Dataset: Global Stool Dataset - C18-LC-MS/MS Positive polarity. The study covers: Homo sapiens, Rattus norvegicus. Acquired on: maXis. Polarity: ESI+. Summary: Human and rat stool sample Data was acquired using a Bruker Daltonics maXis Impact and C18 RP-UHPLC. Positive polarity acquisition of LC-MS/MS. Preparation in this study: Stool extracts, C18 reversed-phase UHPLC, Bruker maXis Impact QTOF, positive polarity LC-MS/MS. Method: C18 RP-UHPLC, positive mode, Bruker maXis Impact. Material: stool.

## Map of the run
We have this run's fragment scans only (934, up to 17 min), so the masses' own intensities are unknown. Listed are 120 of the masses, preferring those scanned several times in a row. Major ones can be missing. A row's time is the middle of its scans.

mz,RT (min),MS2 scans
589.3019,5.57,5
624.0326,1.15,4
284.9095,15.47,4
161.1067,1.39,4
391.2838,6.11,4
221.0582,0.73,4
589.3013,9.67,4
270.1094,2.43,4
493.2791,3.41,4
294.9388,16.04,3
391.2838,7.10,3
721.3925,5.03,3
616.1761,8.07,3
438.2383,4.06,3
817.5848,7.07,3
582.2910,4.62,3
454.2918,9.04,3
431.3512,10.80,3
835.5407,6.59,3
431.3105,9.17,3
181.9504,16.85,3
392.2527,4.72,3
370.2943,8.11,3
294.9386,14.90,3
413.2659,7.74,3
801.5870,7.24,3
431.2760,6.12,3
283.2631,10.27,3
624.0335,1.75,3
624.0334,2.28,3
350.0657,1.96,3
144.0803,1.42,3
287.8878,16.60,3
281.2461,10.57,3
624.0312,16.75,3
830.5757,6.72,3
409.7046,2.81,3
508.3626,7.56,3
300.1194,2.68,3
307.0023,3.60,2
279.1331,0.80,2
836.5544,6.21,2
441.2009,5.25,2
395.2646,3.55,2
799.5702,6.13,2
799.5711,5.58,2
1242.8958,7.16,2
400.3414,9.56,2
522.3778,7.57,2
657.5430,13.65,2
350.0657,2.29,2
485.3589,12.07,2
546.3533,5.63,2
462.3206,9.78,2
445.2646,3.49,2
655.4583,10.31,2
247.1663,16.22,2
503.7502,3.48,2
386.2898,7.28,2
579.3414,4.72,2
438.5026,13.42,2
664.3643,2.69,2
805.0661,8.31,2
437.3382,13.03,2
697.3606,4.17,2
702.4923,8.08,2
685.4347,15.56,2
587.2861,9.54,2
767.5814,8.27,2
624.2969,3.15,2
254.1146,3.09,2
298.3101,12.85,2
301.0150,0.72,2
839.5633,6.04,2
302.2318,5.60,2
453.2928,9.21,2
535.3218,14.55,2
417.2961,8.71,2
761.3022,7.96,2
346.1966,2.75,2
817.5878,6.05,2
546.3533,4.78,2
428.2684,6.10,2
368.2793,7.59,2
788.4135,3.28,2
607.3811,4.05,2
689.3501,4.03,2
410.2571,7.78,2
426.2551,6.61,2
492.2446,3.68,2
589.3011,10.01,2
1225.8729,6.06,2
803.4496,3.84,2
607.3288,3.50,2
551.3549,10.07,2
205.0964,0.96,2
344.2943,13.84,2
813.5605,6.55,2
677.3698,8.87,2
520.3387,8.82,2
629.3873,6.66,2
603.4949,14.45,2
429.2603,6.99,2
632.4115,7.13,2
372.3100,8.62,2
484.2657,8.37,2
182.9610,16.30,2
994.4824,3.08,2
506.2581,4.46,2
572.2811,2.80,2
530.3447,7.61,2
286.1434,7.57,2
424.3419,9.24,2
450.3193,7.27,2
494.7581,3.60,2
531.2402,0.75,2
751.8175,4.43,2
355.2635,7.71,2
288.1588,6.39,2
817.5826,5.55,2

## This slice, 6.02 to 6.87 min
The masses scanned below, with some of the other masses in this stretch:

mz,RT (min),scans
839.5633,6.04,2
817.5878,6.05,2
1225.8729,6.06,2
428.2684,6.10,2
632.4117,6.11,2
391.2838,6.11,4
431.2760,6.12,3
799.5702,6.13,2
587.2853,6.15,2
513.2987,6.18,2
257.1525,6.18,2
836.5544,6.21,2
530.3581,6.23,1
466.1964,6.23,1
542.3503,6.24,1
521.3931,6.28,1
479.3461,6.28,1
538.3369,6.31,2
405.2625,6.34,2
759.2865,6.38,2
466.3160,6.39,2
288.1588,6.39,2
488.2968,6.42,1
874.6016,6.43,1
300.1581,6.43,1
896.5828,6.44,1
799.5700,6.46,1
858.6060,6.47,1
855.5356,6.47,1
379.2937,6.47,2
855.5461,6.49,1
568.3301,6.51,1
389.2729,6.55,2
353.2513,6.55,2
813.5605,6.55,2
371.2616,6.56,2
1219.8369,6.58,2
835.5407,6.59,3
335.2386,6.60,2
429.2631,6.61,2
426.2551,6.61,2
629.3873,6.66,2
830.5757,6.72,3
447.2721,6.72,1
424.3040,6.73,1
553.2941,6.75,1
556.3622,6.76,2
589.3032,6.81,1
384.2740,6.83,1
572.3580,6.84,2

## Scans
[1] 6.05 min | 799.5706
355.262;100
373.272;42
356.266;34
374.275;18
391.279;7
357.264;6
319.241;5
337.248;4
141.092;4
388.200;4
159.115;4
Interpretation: Ion formula C48H79O9+; adduct and structure open. This ion alone may not settle the call. (p = 0.93).
Peak assignments: 373.272 C24H37O3+ | 355.262 C24H35O2+ | 319.241 C24H31+ | 159.115 C12H15+

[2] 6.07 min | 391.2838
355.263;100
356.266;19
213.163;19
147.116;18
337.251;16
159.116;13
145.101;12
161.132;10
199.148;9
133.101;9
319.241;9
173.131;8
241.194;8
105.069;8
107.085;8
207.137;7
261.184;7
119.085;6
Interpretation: Ion formula C24H39O4+; adduct and structure open. (p = 1.00). Likely class: Steroids and steroid derivatives.
Peak assignments: 355.263 C24H35O2+ (2 H2O lost) | 337.251 C24H33O+ (3 H2O lost) | 319.241 C24H31+ | 261.184 C17H25O2+ (C7H14O2 lost) | 241.194 C18H25+ (C6H14O4 lost) | 213.163 C16H21+ (C8H18O4 lost) | 207.137 C13H19O2+ (C11H20O2 lost) | 199.148 C15H19+ (C9H20O4 lost) | 173.131 C13H17+ | 161.132 C12H17+ | 159.116 C12H15+ | 147.116 C11H15+ | 145.101 C11H13+ | 133.101 C10H13+ | 119.085 C9H11+ | 107.085 C8H11+ | 105.069 C8H9+

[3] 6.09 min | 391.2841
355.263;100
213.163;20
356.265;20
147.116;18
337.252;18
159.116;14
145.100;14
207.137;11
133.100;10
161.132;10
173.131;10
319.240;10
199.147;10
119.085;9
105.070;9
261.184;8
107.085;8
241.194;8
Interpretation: Ion formula C24H39O4+; adduct and structure open. (p = 1.00). Likely class: Steroids and steroid derivatives.
Peak assignments: 355.263 C24H35O2+ (2 H2O lost) | 337.252 C24H33O+ (3 H2O lost) | 319.240 C24H31+ | 261.184 C17H25O2+ (C7H14O2 lost) | 241.194 C18H25+ (C6H14O4 lost) | 213.163 C16H21+ (C8H18O4 lost) | 207.137 C13H19O2+ (C11H20O2 lost) | 199.147 C15H19+ (C9H20O4 lost) | 173.131 C13H17+ | 161.132 C12H17+ | 159.116 C12H15+ | 147.116 C11H15+ | 145.100 C11H13+ | 133.100 C10H13+ | 119.085 C9H11+ | 107.085 C8H11+ | 105.070 C8H9+

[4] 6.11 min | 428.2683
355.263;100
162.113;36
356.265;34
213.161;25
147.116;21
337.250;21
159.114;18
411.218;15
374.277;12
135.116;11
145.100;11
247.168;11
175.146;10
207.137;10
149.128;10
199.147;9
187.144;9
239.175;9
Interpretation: Low-mass fragments fit 162.113 C7H16NO3+, 147.116 C11H15+, 135.116 C10H15+. No confident formula. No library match.

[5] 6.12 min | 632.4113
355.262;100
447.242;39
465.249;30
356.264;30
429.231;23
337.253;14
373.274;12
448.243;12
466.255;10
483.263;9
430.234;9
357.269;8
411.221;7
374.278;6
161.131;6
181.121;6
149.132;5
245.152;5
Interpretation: Low-mass fragments fit 161.131 C12H17+, 149.132 C11H17+. No confident formula. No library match.

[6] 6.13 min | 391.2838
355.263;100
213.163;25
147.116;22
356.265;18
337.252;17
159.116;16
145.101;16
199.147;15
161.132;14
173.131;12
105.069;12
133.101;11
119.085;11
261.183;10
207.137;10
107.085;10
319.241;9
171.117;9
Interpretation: Ion formula C24H39O4+; adduct and structure open. (p = 1.00). Likely class: Steroids and steroid derivatives.
Peak assignments: 355.263 C24H35O2+ (2 H2O lost) | 337.252 C24H33O+ (3 H2O lost) | 319.241 C24H31+ | 261.183 C17H25O2+ (C7H14O2 lost) | 213.163 C16H21+ (C8H18O4 lost) | 207.137 C13H19O2+ (C11H20O2 lost) | 199.147 C15H19+ (C9H20O4 lost) | 173.131 C13H17+ | 171.117 C13H15+ | 161.132 C12H17+ | 159.116 C12H15+ | 147.116 C11H15+ | 145.101 C11H13+ | 133.101 C10H13+ | 119.085 C9H11+ | 107.085 C8H11+ | 105.069 C8H9+

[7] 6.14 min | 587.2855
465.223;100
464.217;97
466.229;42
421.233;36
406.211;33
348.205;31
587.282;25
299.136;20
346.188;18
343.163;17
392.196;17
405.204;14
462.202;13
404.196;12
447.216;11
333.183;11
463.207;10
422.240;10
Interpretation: Ion C33H39N4O6+, likely [M+H]+ of C33H38N4O6; structure open. (p = 0.99). Likely class: Tetrapyrroles and derivatives.
Peak assignments: 587.282 C33H39N4O6+ (precursor) | 463.207 C28H31O6+ (C5H8N4 lost) | 447.216 C28H31O5+ (C5H8N4O lost) | 406.211 C24H28N3O3+ (C9H11NO3 lost) | 404.196 C24H26N3O3+ (C9H13NO3 lost) | 392.196 C23H26N3O3+ (C10H13NO3 lost) | 348.205 C22H26N3O+ | 346.188 C22H24N3O+ | 343.163 C19H23N2O4+ | 333.183 C23H25O2+ | 299.136 C17H19N2O3+
Possible structures for C33H38N4O6 [M+H]+ (probability): C=CC1=C(C)C(Cc2[nH]c(C=c3[nH]c(=CC4=NC(=O)C(C)C4=CC)c(C)c3CCC(=O)O)c(CCC(=O)O)c2C)NC1=O: 0.22 | none of these: 0.78

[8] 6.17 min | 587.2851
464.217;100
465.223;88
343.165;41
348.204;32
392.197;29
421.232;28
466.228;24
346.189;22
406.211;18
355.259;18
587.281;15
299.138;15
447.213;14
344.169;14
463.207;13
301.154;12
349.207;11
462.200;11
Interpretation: Ion C33H39N4O6+, likely [M+H]+ of C33H38N4O6; structure open. (p = 0.97). Likely class: Tetrapyrroles and derivatives.
Peak assignments: 587.281 C33H39N4O6+ (precursor) | 463.207 C28H31O6+ (C5H8N4 lost) | 462.200 C26H28N3O5+ (C7H11NO lost) | 447.213 C28H31O5+ (C5H8N4O lost) | 421.232 C22H33N2O6+ (C11H6N2 lost) | 406.211 C24H28N3O3+ (C9H11NO3 lost) | 348.204 C22H26N3O+ | 346.189 C22H24N3O+ | 343.165 C19H23N2O4+ | 301.154 C17H21N2O3+ | 299.138 C17H19N2O3+
Possible structures for C33H38N4O6 [M+H]+ (probability): C=CC1=C(C)C(Cc2[nH]c(C=c3[nH]c(=CC4=NC(=O)C(C)C4=CC)c(C)c3CCC(=O)O)c(CCC(=O)O)c2C)NC1=O: 0.22 | none of these: 0.78

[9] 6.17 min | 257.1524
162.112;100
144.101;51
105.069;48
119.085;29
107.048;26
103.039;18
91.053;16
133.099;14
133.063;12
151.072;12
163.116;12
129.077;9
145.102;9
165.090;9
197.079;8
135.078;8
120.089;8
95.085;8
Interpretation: Low-mass fragments fit 119.085 C9H11+, 105.069 C8H9+, 95.085 C7H11+. No confident formula. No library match.

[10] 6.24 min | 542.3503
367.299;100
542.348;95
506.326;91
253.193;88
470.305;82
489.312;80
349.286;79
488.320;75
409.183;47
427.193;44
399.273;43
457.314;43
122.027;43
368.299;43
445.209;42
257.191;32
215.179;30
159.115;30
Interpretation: Ion C29H52NO6S+, likely [M+H]+ of C29H51NO6S; structure open. (p = 0.90). Likely class: Steroids and steroid derivatives.
Peak assignments: 542.348 C29H52NO6S+ (precursor) | 506.326 C29H48NO4S+ (2 H2O lost) | 488.320 C29H46NO3S+ (3 H2O lost) | 470.305 C29H44NO2S+ | 349.286 C26H37+ | 253.193 C19H25+ | 215.179 C16H23+ | 122.027 C3H8NO2S+

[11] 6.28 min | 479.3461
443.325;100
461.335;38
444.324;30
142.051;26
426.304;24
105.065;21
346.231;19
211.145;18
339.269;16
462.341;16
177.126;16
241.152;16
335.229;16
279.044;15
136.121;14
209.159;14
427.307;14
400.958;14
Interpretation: Ion C27H47N2O5+, likely [M+H]+ of C27H46N2O5; structure open. (p = 0.87). Likely class: Steroids and steroid derivatives.
Peak assignments: 461.335 C27H45N2O4+ (H2O lost) | 443.325 C27H43N2O3+ (2 H2O lost) | 427.307 C27H41NO3+• | 426.304 C23H42N2O5+• | 335.229 C19H31N2O3+ (C8H16O2 lost) | 241.152 C12H21N2O3+ | 211.145 C11H19N2O2+ | 177.126 C12H17O+ | 142.051 C9H6N2+• | 105.065 C3H9N2O2+

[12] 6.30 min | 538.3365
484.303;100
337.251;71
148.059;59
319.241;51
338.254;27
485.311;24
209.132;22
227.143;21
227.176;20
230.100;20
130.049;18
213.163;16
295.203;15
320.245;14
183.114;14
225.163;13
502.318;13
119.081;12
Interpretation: Formula C29H47NO8, ion [M+H]+. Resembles Glu-CA (CC(CCC(=O)NC(CCC(=O)O)C(=O)O)C1CCC2C3C(O)CC4CC(O)CCC4(C)C3CC(O)C12C) but not peak for peak; possibly an isomer.
Peak assignments: 502.318 C29H44NO6+ (2 H2O lost) | 485.311 C26H45O8+ (C3H3N lost) | 484.303 C29H42NO5+ (3 H2O lost) | 295.203 C21H27O+ | 230.100 C10H16NO5+ | 227.143 C16H19O+ | 225.163 C17H21+ | 213.163 C16H21+ | 209.132 C16H17+ | 148.059 C5H10NO4+ | 130.049 C5H8NO3+

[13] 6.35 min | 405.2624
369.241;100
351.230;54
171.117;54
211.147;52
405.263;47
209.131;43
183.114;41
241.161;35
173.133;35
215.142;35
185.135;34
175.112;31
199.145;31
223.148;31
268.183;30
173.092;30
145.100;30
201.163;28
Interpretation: Ion formula C24H37O5+; adduct and structure open.

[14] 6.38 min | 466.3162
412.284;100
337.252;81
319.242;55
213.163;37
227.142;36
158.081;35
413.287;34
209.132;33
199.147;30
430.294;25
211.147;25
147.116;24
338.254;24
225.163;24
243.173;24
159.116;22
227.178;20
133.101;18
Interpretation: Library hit: glycocholic acid; C26H43NO6; [M+H]+; CC(CCC(=O)NCC(=O)O)C1CCC2C3C(O)CC4CC(O)CCC4(C)C3CC(O)C12C. Could also be glycohyocholic acid (CC(CCC(=O)NCC(=O)O)C1CCC2C3C(O)C(O)C4CC(O)CCC4(C)C3CCC12C). (Lipids and lipid-like molecules > Steroids and steroid derivatives).
Peak assignments: 412.284 C26H38NO3+ (3 H2O lost) | 337.252 C24H33O+ | 319.242 C24H31+ | 243.173 C17H23O+ | 227.178 C17H23+ | 227.142 C16H19O+ | 225.163 C17H21+ | 213.163 C16H21+ | 211.147 C16H19+ | 209.132 C16H17+ | 199.147 C15H19+ | 159.116 C12H15+ | 158.081 C7H12NO3+ | 147.116 C11H15+ | 133.101 C10H13+

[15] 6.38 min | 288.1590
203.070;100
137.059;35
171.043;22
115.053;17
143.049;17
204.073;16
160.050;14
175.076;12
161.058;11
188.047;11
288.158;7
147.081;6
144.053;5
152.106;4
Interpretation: Ion formula C17H22NO3+; adduct and structure open. (p = 1.00). Likely class: Phenols.
Peak assignments: 288.158 C17H22NO3+ (precursor) | 203.070 C12H11O3+ (C5H11N lost) | 188.047 C11H8O3+• | 175.076 C11H11O2+ (C6H11NO lost) | 171.043 C11H7O2+ (C6H15NO lost) | 161.058 C10H9O2+ (C7H13NO lost) | 160.050 C10H8O2+• | 152.106 C9H14NO+ (C8H8O2 lost) | 147.081 C10H11O+ (C7H11NO2 lost) | 143.049 C10H7O+ (C7H15NO2 lost) | 137.059 C8H9O2+ (C9H13NO lost) | 115.053 C9H7+ (C8H15NO3 lost)

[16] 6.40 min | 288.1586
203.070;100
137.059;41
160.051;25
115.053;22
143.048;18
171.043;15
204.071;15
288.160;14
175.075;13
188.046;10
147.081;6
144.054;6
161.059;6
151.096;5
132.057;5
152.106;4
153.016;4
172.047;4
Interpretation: Ion formula C17H22NO3+; adduct and structure open. (p = 1.00). Likely class: Phenols.
Peak assignments: 288.160 C17H22NO3+ (precursor) | 203.070 C12H11O3+ (C5H11N lost) | 188.046 C11H8O3+• | 175.075 C11H11O2+ (C6H11NO lost) | 171.043 C11H7O2+ (C6H15NO lost) | 161.059 C10H9O2+ (C7H13NO lost) | 160.051 C10H8O2+• | 152.106 C9H14NO+ (C8H8O2 lost) | 143.048 C10H7O+ (C7H15NO2 lost) | 137.059 C8H9O2+ (C9H13NO lost) | 115.053 C9H7+ (C8H15NO3 lost)

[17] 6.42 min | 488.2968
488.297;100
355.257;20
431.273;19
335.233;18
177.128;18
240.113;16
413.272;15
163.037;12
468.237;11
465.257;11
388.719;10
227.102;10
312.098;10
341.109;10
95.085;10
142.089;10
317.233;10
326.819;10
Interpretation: Appears at about the same time as scan 14, and the two masses fit one molecule, C26H43NO6, as [M+H]+ there and [M+Na]+ here. The ion is then C26H43NNaO6+.
Peak assignments: 488.297 C26H43NNaO6+ (precursor) | 431.273 C24H40NaO5+ (C2H3NO lost) | 355.257 C22H36NaO2+ (C4H7NO4 lost) | 317.233 C17H33O5+ (C9H10NNaO lost) | 227.102 C13H16NaO2+ | 177.128 C12H17O+ | 163.037 C7H8NaO3+ | 95.085 C7H11+
Possible structures for C26H43NO6 [M+Na]+ (probability): glycocholic acid, CC(CCC(=O)NCC(=O)O)C1CCC2C3C(O)CC4CC(O)CCC4(C)C3CC(O)C12C: 0.07 | CC(CCC(=O)NCC(=O)O)C1CCC2C3CC(O)C4CC(O)CCC4(C)C3CC(O)C12C: 0.03 | none of these: 0.90

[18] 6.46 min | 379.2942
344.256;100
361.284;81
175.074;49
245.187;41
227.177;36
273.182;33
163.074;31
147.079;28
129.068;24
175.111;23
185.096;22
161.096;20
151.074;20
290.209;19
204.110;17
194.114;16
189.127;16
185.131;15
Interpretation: Ion formula probably C22H39N2O3+. (p = 0.54).
Peak assignments: 361.284 C22H37N2O2+ (H2O lost) | 344.256 C22H34NO2+ (H2O + NH3 lost) | 290.209 C18H28NO2+ (C4H11NO lost) | 245.187 C17H25O+ (C5H14N2O2 lost) | 189.127 C13H17O+ (C9H22N2O2 lost) | 185.131 C14H17+ | 185.096 C13H13O+ | 175.111 C12H15O+ | 175.074 C11H11O2+ | 163.074 C10H11O2+ | 161.096 C11H13O+ | 151.074 C9H11O2+ | 147.079 C10H11O+ | 129.068 C10H9+

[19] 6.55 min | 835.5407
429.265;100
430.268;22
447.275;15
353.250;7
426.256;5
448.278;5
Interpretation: Ion formula C48H76NaO10+; adduct and structure open. (p = 0.97). Likely class: Steroids and steroid derivatives.
Peak assignments: 447.275 C26H39O6+ | 353.250 C17H37O7+

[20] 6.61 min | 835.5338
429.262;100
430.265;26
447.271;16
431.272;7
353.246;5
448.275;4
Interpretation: Ion formula C48H76NaO10+; adduct and structure open. (p = 0.97) Likely class: Steroids and steroid derivatives.

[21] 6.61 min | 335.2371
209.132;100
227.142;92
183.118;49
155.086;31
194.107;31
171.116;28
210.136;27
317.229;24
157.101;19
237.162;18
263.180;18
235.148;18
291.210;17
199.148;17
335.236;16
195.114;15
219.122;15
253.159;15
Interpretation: Ion formula C24H31O+; adduct and structure open. (p = 0.90).
Peak assignments: 335.236 C24H31O+ (precursor) | 291.210 C22H27+ (C2H4O lost) | 253.159 C18H21O+ (C6H10 lost) | 237.162 C18H21+ (C6H10O lost) | 235.148 C18H19+ (C6H12O lost) | 227.142 C16H19O+ (C8H12 lost) | 209.132 C16H17+ (C8H14O lost) | 199.148 C15H19+ (C9H12O lost) | 194.107 C15H14+• | 171.116 C13H15+ (C11H16O lost) | 157.101 C12H13+ (C12H18O lost) | 155.086 C12H11+ (C12H20O lost)

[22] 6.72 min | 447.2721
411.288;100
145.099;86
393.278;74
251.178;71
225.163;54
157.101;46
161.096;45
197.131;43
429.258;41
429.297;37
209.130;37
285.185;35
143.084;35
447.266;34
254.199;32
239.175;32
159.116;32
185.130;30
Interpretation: Losses from the precursor: H2O to 429.258. Low-mass fragments fit 159.116 C12H15+, 157.101 C12H13+. No confident formula. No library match.

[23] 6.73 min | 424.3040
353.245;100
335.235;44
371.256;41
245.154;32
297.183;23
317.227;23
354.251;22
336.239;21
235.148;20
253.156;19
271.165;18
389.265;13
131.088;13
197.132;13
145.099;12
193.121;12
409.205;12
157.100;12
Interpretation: Ion C24H42NO5+, likely [M+NH4]+ of C24H38O5; structure open. (p = 0.98). Likely class: Steroids and steroid derivatives.
Peak assignments: 389.265 C24H37O4+ (H2O + NH3 lost) | 371.256 C24H35O3+ (2 H2O + NH3 lost) | 353.245 C24H33O2+ | 335.235 C24H31O+ | 197.132 C15H17+ | 193.121 C12H17O2+ | 157.100 C12H13+
Possible structures for C24H38O5 [M+NH4]+ (probability): 7-Ketodeoxycholic acid, CC(CCC(=O)O)C1CCC2C3C(=O)CC4CC(O)CCC4(C)C3CC(O)C12C: 0.38 | 3-alpha-7-beta-12-keto, CC(CCC(=O)O)C1CCC2C3C(O)CC4CC(O)CCC4(C)C3CC(=O)C12C: 0.14 | 3beta,7alpha,12alpha-Trihydroxychol-5-en-24-oic Acid, CC(CCC(=O)O)C1CCC2C3C(O)C=C4CC(O)CCC4(C)C3CC(O)C12C: 0.04 | none of these: 0.44

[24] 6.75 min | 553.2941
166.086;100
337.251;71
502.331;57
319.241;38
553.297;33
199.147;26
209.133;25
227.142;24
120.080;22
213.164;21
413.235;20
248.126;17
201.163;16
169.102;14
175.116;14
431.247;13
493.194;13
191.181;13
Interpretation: Low-mass fragments fit 169.102 C13H13+, 120.080 C8H10N+. Possible markers: 120.080 (phenylalanine immonium). No confident formula. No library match.

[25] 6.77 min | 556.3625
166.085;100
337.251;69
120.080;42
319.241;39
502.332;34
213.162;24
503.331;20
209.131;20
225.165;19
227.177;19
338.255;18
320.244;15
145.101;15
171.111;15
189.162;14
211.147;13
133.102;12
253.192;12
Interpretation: [M+H]+ of C33H49NO6. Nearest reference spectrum Phe-CA, CC(CCC(=O)NC(Cc1ccccc1)C(=O)O)C1CCC2C3C(O)CC4CC(O)CCC4(C)C3CC(O)C12C; the fit is partial, so an isomer is as likely. Ambiguous: Phe-gMCA (CC(CCC(=O)NC(Cc1ccccc1)C(=O)O)C1CCC2C3C(O)C(O)C4CC(O)CCC4(C)C3CCC12C) fits too.
Peak assignments: 503.331 C30H47O6+ (C3H3N lost) | 502.332 C33H44NO3+ (3 H2O lost) | 337.251 C24H33O+ | 319.241 C24H31+ | 227.177 C17H23+ | 213.162 C16H21+ | 211.147 C16H19+ | 209.131 C16H17+ | 166.085 C9H12NO2+ | 145.101 C11H13+ | 133.102 C10H13+ | 120.080 C8H10N+

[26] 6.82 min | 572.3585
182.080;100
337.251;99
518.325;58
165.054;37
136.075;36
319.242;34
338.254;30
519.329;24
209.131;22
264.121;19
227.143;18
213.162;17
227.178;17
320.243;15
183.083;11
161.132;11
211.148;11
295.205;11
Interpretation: Level 2: Tyr-CA | C33H49NO7 | [M+H]+ | CC(CCC(=O)NC(Cc1ccc(O)cc1)C(=O)O)C1CCC2C3C(O)CC4CC(O)CCC4(C)C3CC(O)C12C Stereochemistry is not determined.
Peak assignments: 518.325 C33H44NO4+ (3 H2O lost) | 337.251 C24H33O+ | 319.242 C24H31+ | 295.205 C21H27O+ | 264.121 C14H18NO4+ (piece *C(C)CCC(=O)NC(Cc1ccc(O)cc1)C(=O)O) | 227.178 C17H23+ | 227.143 C16H19O+ | 213.162 C16H21+ | 211.148 C16H19+ | 209.131 C16H17+ | 182.080 C9H12NO3+ (piece *NC(Cc1ccc(O)cc1)C(=O)O) | 165.054 C9H9O3+ (piece *C(Cc1ccc(O)cc1)C(=O)O) | 161.132 C12H17+ | 136.075 C8H10NO+ tyrosine immonium

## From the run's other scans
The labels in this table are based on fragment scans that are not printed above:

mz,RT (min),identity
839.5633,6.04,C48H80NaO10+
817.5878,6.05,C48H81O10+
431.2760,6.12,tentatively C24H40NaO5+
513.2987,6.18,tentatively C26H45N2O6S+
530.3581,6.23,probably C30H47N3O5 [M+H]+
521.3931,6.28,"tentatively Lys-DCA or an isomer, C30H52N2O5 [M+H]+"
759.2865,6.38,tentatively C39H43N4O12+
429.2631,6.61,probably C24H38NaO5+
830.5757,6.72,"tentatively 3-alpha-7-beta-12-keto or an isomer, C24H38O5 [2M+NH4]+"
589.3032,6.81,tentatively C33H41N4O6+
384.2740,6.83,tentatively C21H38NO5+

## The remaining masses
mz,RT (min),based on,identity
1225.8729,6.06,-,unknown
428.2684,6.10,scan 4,unknown
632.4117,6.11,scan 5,unknown
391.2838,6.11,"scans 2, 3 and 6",C24H39O4+
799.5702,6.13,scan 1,probably C48H79O9+
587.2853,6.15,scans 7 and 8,probably C33H38N4O6 [M+H]+
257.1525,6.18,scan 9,unknown
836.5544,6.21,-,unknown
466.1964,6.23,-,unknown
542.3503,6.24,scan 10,probably C29H51NO6S [M+H]+
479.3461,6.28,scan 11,probably C27H46N2O5 [M+H]+
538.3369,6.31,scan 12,"tentatively Glu-CA or an isomer, C29H47NO8 [M+H]+"
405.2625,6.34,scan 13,probably C24H37O5+
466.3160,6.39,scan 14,"putatively glycocholic acid or an isomer, C26H43NO6 [M+H]+"
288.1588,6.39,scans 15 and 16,C17H22NO3+
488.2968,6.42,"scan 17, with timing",probably [M+Na]+ of the molecule that gives 466.3160 (putatively glycocholic acid or an isomer)
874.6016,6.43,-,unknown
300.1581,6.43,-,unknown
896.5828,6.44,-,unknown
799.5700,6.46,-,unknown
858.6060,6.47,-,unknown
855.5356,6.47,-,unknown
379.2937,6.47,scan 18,tentatively C22H39N2O3+
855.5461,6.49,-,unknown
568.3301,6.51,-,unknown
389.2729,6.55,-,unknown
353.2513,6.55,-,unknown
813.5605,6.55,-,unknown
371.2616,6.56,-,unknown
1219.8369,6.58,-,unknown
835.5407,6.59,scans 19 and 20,C48H76NaO10+
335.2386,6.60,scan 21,C24H31O+
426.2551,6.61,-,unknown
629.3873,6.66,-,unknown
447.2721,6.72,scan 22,unknown
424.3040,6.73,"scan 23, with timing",probably [M+NH4]+ of the molecule that gives 830.5757 (tentatively 3-alpha-7-beta-12-keto or an isomer)
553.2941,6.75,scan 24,unknown
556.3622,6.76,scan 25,"tentatively Phe-CA or an isomer, C33H49NO6 [M+H]+"
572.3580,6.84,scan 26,"putatively Tyr-CA, C33H49NO7 [M+H]+"

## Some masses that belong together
- At 6.39 min, 2 masses probably come from one molecule, putatively glycocholic acid or an isomer (C26H43NO6): 466.3160 [M+H]+ and 488.2968 [M+Na]+.
- At 6.72 min, 2 masses probably come from one molecule, tentatively 3-alpha-7-beta-12-keto or an isomer (C24H38O5): 830.5757 [2M+NH4]+ and 424.3040 [M+NH4]+.